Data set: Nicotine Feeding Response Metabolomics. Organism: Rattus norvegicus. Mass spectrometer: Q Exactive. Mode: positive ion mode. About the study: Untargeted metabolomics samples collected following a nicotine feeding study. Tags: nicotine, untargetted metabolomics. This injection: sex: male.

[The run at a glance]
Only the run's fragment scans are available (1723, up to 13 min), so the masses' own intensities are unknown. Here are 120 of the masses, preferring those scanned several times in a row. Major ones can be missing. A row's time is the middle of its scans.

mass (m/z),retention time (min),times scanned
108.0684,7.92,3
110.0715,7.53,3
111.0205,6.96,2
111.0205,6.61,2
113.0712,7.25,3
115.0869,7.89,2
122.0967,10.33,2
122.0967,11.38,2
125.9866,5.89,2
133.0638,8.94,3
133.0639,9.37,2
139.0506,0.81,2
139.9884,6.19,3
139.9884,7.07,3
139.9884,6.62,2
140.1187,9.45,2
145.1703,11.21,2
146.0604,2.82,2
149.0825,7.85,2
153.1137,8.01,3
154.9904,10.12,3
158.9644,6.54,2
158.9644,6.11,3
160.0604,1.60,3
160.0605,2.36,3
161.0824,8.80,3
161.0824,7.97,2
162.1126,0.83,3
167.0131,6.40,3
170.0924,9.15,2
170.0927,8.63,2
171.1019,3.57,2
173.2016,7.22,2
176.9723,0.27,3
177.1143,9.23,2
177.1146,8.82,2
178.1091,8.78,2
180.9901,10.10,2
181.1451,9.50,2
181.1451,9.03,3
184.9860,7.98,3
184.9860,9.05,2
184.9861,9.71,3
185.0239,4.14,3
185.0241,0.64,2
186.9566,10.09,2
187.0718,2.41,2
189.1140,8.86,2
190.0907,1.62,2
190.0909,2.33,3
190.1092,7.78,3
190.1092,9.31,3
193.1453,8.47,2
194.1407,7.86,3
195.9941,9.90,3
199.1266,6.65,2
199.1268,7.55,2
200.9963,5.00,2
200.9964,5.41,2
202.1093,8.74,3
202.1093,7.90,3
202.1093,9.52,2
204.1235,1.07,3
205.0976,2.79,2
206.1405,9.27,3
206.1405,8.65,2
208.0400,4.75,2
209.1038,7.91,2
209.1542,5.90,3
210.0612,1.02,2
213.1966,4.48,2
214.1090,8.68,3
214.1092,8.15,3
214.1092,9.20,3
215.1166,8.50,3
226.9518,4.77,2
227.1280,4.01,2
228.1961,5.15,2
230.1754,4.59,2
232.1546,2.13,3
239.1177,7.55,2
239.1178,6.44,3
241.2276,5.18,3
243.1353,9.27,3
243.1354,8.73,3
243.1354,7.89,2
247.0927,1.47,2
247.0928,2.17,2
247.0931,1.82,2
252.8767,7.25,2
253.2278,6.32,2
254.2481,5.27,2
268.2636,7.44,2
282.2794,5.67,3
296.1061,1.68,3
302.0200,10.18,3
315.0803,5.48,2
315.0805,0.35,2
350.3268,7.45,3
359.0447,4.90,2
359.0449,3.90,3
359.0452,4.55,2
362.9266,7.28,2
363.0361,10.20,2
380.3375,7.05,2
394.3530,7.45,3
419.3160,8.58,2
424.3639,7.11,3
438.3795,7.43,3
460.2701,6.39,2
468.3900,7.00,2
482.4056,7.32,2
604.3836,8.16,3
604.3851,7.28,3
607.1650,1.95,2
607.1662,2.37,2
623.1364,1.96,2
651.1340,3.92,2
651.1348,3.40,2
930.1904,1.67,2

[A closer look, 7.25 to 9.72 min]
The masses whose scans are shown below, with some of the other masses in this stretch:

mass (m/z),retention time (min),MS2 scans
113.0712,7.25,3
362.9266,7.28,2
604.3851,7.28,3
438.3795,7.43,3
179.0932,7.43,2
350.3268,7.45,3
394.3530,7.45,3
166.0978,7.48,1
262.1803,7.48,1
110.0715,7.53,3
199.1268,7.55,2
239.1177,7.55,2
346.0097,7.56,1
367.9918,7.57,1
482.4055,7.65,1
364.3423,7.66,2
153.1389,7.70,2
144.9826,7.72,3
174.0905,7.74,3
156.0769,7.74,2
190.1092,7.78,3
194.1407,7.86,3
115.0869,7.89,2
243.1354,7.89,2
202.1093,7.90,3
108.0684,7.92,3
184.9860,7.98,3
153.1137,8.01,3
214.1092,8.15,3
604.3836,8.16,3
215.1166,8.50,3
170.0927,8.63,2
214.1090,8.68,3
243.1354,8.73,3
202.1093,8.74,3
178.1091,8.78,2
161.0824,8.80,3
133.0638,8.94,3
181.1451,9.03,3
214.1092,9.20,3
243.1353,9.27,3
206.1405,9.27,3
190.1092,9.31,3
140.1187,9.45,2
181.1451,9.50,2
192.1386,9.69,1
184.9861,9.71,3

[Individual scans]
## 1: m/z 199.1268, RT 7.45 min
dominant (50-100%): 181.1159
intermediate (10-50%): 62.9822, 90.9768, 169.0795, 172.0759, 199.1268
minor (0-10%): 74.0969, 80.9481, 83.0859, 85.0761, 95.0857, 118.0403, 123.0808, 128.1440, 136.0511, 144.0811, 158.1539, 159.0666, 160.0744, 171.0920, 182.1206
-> Precursor loses H2O to 181.1159.

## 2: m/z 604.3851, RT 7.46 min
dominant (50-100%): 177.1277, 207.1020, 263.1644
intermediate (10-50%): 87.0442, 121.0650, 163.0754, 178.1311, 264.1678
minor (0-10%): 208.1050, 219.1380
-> Likely Cc1cc(CCC(=O)OCCOCCOCCOC(=O)CCc2cc(C)c(O)c(C(C)(C)C)c2)cc(C(C)(C)C)c1O (C34H50O8, [M+NH4]+). Likely class: Benzene and substituted derivatives.
Possible structures for C34H50O8 [M+NH4]+ (probability): Cc1cc(CCC(=O)OCCOCCOCCOC(=O)CCc2cc(C)c(O)c(C(C)(C)C)c2)cc(C(C)(C)C)c1O (0.85); something else (0.15)
Peak formulas, by exact mass: 263.1644 = C16H23O3+ from *CCOC(=O)CCc1cc(C)c(O)c(C(C)(C)C)c1; 219.1380 = C14H19O2+ from *C(=O)CCc1cc(C)c(O)c(C(C)(C)C)c1; 207.1020 = C12H15O3+; 177.1277 = C12H17O+ from *Cc1cc(C)c(O)c(C(C)(C)C)c1; 163.0754 = C10H11O2+; 121.0650 = C8H9O+; 87.0442 = C4H7O2+

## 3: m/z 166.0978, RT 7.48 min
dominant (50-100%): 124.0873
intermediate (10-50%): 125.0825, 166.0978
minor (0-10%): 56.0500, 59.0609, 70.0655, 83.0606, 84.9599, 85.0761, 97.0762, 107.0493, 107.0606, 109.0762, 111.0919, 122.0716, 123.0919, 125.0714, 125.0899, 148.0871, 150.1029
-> C8H12N3O+; most likely C8H11N3O as [M+H]+. No structure assigned.
Possible structures for C8H11N3O [M+H]+ (probability): N-(2,5-dimethylpyrimidin-4-yl)acetamide, CC(=O)Nc1nc(C)ncc1C (in silico) (0.09); CC(=O)Nc1cnc(C)nc1C (in silico) (0.04); CC(=O)Nc1nc(C)cnc1C (in silico) (0.04); something else (0.83)
Peak formulas, by exact mass: 166.0978 = C8H12N3O+ (precursor); 125.0714 = C6H9N2O+ (loss of C2H3N); 124.0873 = C6H10N3+ (loss of C2H2O); 122.0716 = C6H8N3+ (loss of C2H4O); 109.0762 = C6H9N2+ (loss of C2H3NO); 83.0606 = C4H7N2+ (loss of C4H5NO); 59.0609 = C2H7N2+ (loss of C6H5NO)

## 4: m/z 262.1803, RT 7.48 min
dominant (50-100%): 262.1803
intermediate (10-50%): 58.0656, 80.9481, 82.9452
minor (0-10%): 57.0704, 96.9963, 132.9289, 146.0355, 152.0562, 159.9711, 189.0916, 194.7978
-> Best ion formula, uncertain: C16H24NO2+. A better scan would help confirm this.

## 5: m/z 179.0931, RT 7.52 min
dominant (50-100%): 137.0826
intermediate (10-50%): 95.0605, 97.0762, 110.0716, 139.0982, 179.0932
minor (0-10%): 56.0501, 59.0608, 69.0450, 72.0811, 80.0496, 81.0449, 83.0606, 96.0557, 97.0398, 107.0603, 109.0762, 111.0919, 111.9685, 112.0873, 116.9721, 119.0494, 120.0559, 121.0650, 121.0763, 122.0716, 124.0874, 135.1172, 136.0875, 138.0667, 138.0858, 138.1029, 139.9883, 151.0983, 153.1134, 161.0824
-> C8H11N4O+; most likely C8H10N4O as [M+H]+. No structure assigned.
Peak formulas, by exact mass: 179.0932 = C8H11N4O+ (precursor); 161.0824 = C8H9N4+ (loss of H2O); 138.0667 = C6H8N3O+ (loss of C2H3N); 137.0826 = C6H9N4+ (loss of C2H2O); 136.0875 = C7H10N3+ (loss of HNCO); 122.0716 = C6H8N3+ (loss of C2H3NO); 120.0559 = C6H6N3+ (loss of C2H5NO); 110.0716 = C5H8N3+ (loss of C3H3NO); 97.0762 = C5H9N2+ (loss of C3H2N2O); 97.0398 = C4H5N2O+ (loss of C4H6N2); 96.0557 = C4H6N3+ (loss of C4H5NO); 95.0605 = C5H7N2+ (loss of C3H4N2O)

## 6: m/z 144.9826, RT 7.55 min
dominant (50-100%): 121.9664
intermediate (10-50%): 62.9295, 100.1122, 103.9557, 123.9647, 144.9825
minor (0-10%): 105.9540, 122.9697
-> Likely inorganic or metal-containing ion.

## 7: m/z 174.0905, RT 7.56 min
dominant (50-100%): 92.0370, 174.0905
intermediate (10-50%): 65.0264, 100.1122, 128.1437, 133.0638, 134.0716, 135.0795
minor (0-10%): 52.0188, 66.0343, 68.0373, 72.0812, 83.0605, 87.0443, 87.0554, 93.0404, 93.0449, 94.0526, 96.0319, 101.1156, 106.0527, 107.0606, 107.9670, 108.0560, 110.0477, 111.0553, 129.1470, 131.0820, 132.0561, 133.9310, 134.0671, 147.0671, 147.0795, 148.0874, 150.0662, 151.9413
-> Precursor loses HCN to 147.0795. Low-mass fragments fit 134.0716 C7H8N3+, 132.0561 C7H6N3+, 107.0606 C6H7N2+, 100.1122 C6H14N+, 72.0812 C4H10N+.

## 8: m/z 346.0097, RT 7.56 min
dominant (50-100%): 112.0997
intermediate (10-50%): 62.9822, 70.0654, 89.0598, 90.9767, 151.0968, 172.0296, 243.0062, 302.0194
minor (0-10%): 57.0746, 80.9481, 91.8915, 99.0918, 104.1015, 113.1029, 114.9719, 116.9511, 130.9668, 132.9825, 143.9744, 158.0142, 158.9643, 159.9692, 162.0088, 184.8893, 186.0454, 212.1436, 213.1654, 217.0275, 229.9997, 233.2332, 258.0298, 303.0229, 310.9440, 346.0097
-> Reads as iron adduct ion (FeC10H14N2O8+). A better scan would help confirm this.

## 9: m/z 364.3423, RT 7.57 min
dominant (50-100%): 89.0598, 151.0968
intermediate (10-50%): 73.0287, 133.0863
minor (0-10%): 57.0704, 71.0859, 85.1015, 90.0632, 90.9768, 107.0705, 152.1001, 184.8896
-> Tentatively 2-[2-(2-tetradecoxyethoxy)ethoxy]ethanol, CCCCCCCCCCCCCCOCCOCCOCCO or a related isomer (C20H42O4, [M+NH4]+). Likely class: Organooxygen compounds.
Peak formulas, by exact mass: 151.0968 = C6H15O4+; 107.0705 = C4H11O3+; 73.0287 = C3H5O2+; 71.0859 = C5H11+

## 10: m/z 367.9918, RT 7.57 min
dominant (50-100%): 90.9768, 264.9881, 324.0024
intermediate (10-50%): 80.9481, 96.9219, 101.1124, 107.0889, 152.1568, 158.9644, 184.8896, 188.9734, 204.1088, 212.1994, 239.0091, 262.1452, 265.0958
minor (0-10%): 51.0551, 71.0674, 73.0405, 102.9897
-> Likely inorganic or metal-containing ion.

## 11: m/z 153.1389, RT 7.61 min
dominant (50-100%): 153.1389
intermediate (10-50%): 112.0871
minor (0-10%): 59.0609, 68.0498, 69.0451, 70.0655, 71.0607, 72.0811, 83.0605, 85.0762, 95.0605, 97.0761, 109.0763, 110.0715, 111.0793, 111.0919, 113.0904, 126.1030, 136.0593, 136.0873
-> Composition C9H17N2+; not identified further.

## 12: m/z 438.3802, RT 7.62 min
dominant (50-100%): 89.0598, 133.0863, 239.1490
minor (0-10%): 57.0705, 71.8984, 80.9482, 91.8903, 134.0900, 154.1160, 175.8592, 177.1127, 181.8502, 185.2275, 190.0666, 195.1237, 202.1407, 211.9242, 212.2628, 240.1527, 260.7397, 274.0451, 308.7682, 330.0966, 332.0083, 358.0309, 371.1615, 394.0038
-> C23H52NO6+; most likely C23H48O6 as [M+NH4]+. No structure assigned. Likely class: Organooxygen compounds.
Possible structures for C23H48O6 [M+NH4]+ (probability): 2-[2-[2-[2-(2-tridecoxyethoxy)ethoxy]ethoxy]ethoxy]ethanol, CCCCCCCCCCCCCOCCOCCOCCOCCOCCO (0.13); CCCCCCCCCCCC(C)OCCOCCOCCOCCOCCO (in silico) (0.08); CCCCCCCC(CCCCC)OCCOCCOCCOCCOCCO (0.03); something else (0.76)
Peak formulas, by exact mass: 239.1490 = C10H23O6+ (loss of C13H29N); 195.1237 = C8H19O5+; 185.2275 = C13H29+; 57.0705 = C4H9+

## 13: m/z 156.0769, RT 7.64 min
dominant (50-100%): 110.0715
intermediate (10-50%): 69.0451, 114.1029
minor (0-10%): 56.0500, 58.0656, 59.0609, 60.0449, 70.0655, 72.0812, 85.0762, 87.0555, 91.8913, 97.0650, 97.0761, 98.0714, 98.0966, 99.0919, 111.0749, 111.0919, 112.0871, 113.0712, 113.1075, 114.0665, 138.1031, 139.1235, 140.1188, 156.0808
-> [M+H]+ of C6H9N3O2; best candidate, uncertain: histidine, NC(Cc1c[nH]cn1)C(=O)O.
Possible structures for C6H9N3O2 [M+H]+ (probability): histidine, NC(Cc1c[nH]cn1)C(=O)O (0.63); something else (0.37)
Peak formulas, by exact mass: 112.0871 = C5H10N3+ (loss of CO2); 110.0715 = C5H8N3+ (loss of CH2O2); 97.0761 = C5H9N2+ (loss of CHNO2); 72.0812 = C4H10N+ (loss of C2N2O2); 70.0655 = C4H8N+ (loss of C2H2N2O2); 69.0451 = C3H5N2+ (loss of C3H5NO2)

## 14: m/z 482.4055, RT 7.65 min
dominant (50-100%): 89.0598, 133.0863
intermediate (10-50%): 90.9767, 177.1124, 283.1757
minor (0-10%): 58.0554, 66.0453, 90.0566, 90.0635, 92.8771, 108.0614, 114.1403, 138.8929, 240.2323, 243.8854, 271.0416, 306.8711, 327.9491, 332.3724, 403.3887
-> C25H56NO7+; most likely C25H52O7 as [M+NH4]+. No structure assigned. Likely class: Organooxygen compounds. A better scan would help confirm this.
Possible structures for C25H52O7 [M+NH4]+ (probability): CCCCCCCCCCCCCOCCOCCOCCOCCOCCOCCO (0.22); CCCCCCCCCCCC(C)OCCOCCOCCOCCOCCOCCO (in silico) (0.06); something else (0.72)
Peak formulas, by exact mass: 283.1757 = C12H27O7+ (loss of C13H29N); 240.2323 = C15H30NO+

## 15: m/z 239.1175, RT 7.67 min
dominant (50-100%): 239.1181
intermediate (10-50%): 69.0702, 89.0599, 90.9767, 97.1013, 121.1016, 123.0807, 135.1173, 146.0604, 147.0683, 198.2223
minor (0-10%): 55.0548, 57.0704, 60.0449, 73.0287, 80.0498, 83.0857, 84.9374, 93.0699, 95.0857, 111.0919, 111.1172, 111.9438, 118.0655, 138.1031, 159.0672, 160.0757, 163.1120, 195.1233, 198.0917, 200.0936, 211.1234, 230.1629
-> Best ion formula, uncertain: C15H15N2O+. A better scan would help confirm this.
Peak formulas, by exact mass: 239.1181 = C15H15N2O+ (precursor); 211.1234 = C14H15N2+ (loss of CO); 198.0917 = C13H12NO+ (loss of C2H3N); 160.0757 = C10H10NO+ (loss of C5H5N); 147.0683 = C9H9NO+•; 146.0604 = C9H8NO+ (loss of C6H7N); 123.0807 = C8H11O+ (loss of C7H4N2); 118.0655 = C8H8N+ (loss of C7H7NO); 95.0857 = C7H11+ (loss of C8H4N2O); 93.0699 = C7H9+ (loss of C8H6N2O); 80.0498 = C5H6N+ (loss of C10H9NO); 69.0702 = C5H9+ (loss of C10H6N2O); 60.0449 = C2H6NO+ (loss of C13H9N); 57.0704 = C4H9+ (loss of C11H6N2O); 55.0548 = C4H7+ (loss of C11H8N2O)

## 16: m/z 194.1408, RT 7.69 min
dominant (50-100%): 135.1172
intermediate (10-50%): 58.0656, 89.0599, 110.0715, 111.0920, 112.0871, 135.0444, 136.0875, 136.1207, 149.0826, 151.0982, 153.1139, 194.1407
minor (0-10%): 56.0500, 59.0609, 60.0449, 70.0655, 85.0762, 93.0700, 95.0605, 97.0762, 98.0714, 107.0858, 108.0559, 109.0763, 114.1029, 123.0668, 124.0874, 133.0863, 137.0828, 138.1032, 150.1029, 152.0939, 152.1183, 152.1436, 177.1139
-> Best ion formula, uncertain: C9H16N5+. Another ion of the same compound would help confirm this.

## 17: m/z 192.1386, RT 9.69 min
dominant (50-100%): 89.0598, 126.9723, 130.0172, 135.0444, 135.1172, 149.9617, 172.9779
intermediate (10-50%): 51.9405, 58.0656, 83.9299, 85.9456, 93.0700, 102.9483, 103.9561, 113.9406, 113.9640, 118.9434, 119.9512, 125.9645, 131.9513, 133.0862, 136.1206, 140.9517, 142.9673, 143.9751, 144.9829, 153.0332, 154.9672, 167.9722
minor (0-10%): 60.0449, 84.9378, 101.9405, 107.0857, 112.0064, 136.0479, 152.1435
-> Best ion formula, uncertain: C12H18NO+. A better scan would help confirm this. Much of the strong signal is not assigned to this ion.

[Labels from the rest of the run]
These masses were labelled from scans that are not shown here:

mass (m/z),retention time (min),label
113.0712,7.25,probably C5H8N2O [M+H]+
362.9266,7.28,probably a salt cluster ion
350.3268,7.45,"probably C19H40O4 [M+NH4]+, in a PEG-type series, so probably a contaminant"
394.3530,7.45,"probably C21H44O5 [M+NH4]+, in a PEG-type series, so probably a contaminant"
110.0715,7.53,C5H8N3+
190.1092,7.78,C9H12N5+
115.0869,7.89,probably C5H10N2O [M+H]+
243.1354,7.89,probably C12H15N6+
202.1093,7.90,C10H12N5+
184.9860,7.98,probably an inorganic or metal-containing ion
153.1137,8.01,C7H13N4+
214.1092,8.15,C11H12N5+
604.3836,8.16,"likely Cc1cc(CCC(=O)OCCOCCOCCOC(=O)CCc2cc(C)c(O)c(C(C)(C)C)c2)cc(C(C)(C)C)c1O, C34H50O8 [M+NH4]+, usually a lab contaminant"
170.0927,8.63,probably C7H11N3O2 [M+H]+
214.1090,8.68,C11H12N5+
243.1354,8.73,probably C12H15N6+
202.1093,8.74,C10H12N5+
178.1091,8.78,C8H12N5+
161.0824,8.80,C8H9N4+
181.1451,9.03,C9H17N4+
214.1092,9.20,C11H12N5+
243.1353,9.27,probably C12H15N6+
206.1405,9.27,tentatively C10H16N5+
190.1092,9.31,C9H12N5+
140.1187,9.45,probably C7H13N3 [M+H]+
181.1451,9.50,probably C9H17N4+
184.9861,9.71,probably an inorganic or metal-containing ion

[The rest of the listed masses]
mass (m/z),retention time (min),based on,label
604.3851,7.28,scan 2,"likely Cc1cc(CCC(=O)OCCOCCOCCOC(=O)CCc2cc(C)c(O)c(C(C)(C)C)c2)cc(C(C)(C)C)c1O, C34H50O8 [M+NH4]+, usually a lab contaminant"
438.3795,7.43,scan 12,"probably C23H48O6 [M+NH4]+, in a PEG-type series, so probably a contaminant"
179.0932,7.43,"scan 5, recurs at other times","probably C8H10N4O [M+H]+ (perhaps background, or a peak's tail)"
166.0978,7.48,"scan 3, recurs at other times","probably C8H11N3O [M+H]+ (perhaps background, or a peak's tail)"
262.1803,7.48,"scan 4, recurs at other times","tentatively C16H24NO2+ (perhaps background, or a peak's tail)"
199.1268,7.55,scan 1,unassigned
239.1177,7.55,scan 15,tentatively C15H15N2O+
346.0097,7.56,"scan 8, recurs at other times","probably an iron adduct ion (perhaps background, or a peak's tail)"
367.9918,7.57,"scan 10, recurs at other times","probably an inorganic or metal-containing ion (perhaps background, or a peak's tail)"
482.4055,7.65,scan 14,"probably C25H52O7 [M+NH4]+, in a PEG-type series, so probably a contaminant"
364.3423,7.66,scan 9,"tentatively 2-[2-(2-tetradecoxyethoxy)ethoxy]ethanol or an isomer, C20H42O4 [M+NH4]+, usually a lab contaminant"
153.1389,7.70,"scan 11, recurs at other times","probably C9H17N2+ (perhaps background, or a peak's tail)"
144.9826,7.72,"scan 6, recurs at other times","probably an inorganic or metal-containing ion (perhaps background, or a peak's tail)"
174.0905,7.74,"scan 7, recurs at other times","unassigned (perhaps background, or a peak's tail)"
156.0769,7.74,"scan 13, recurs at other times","tentatively histidine, C6H9N3O2 [M+H]+ (perhaps background, or a peak's tail)"
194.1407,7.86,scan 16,tentatively C9H16N5+
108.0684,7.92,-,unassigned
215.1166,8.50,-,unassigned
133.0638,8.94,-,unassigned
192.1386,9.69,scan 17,tentatively C12H18NO+ (the spectrum may be mixed)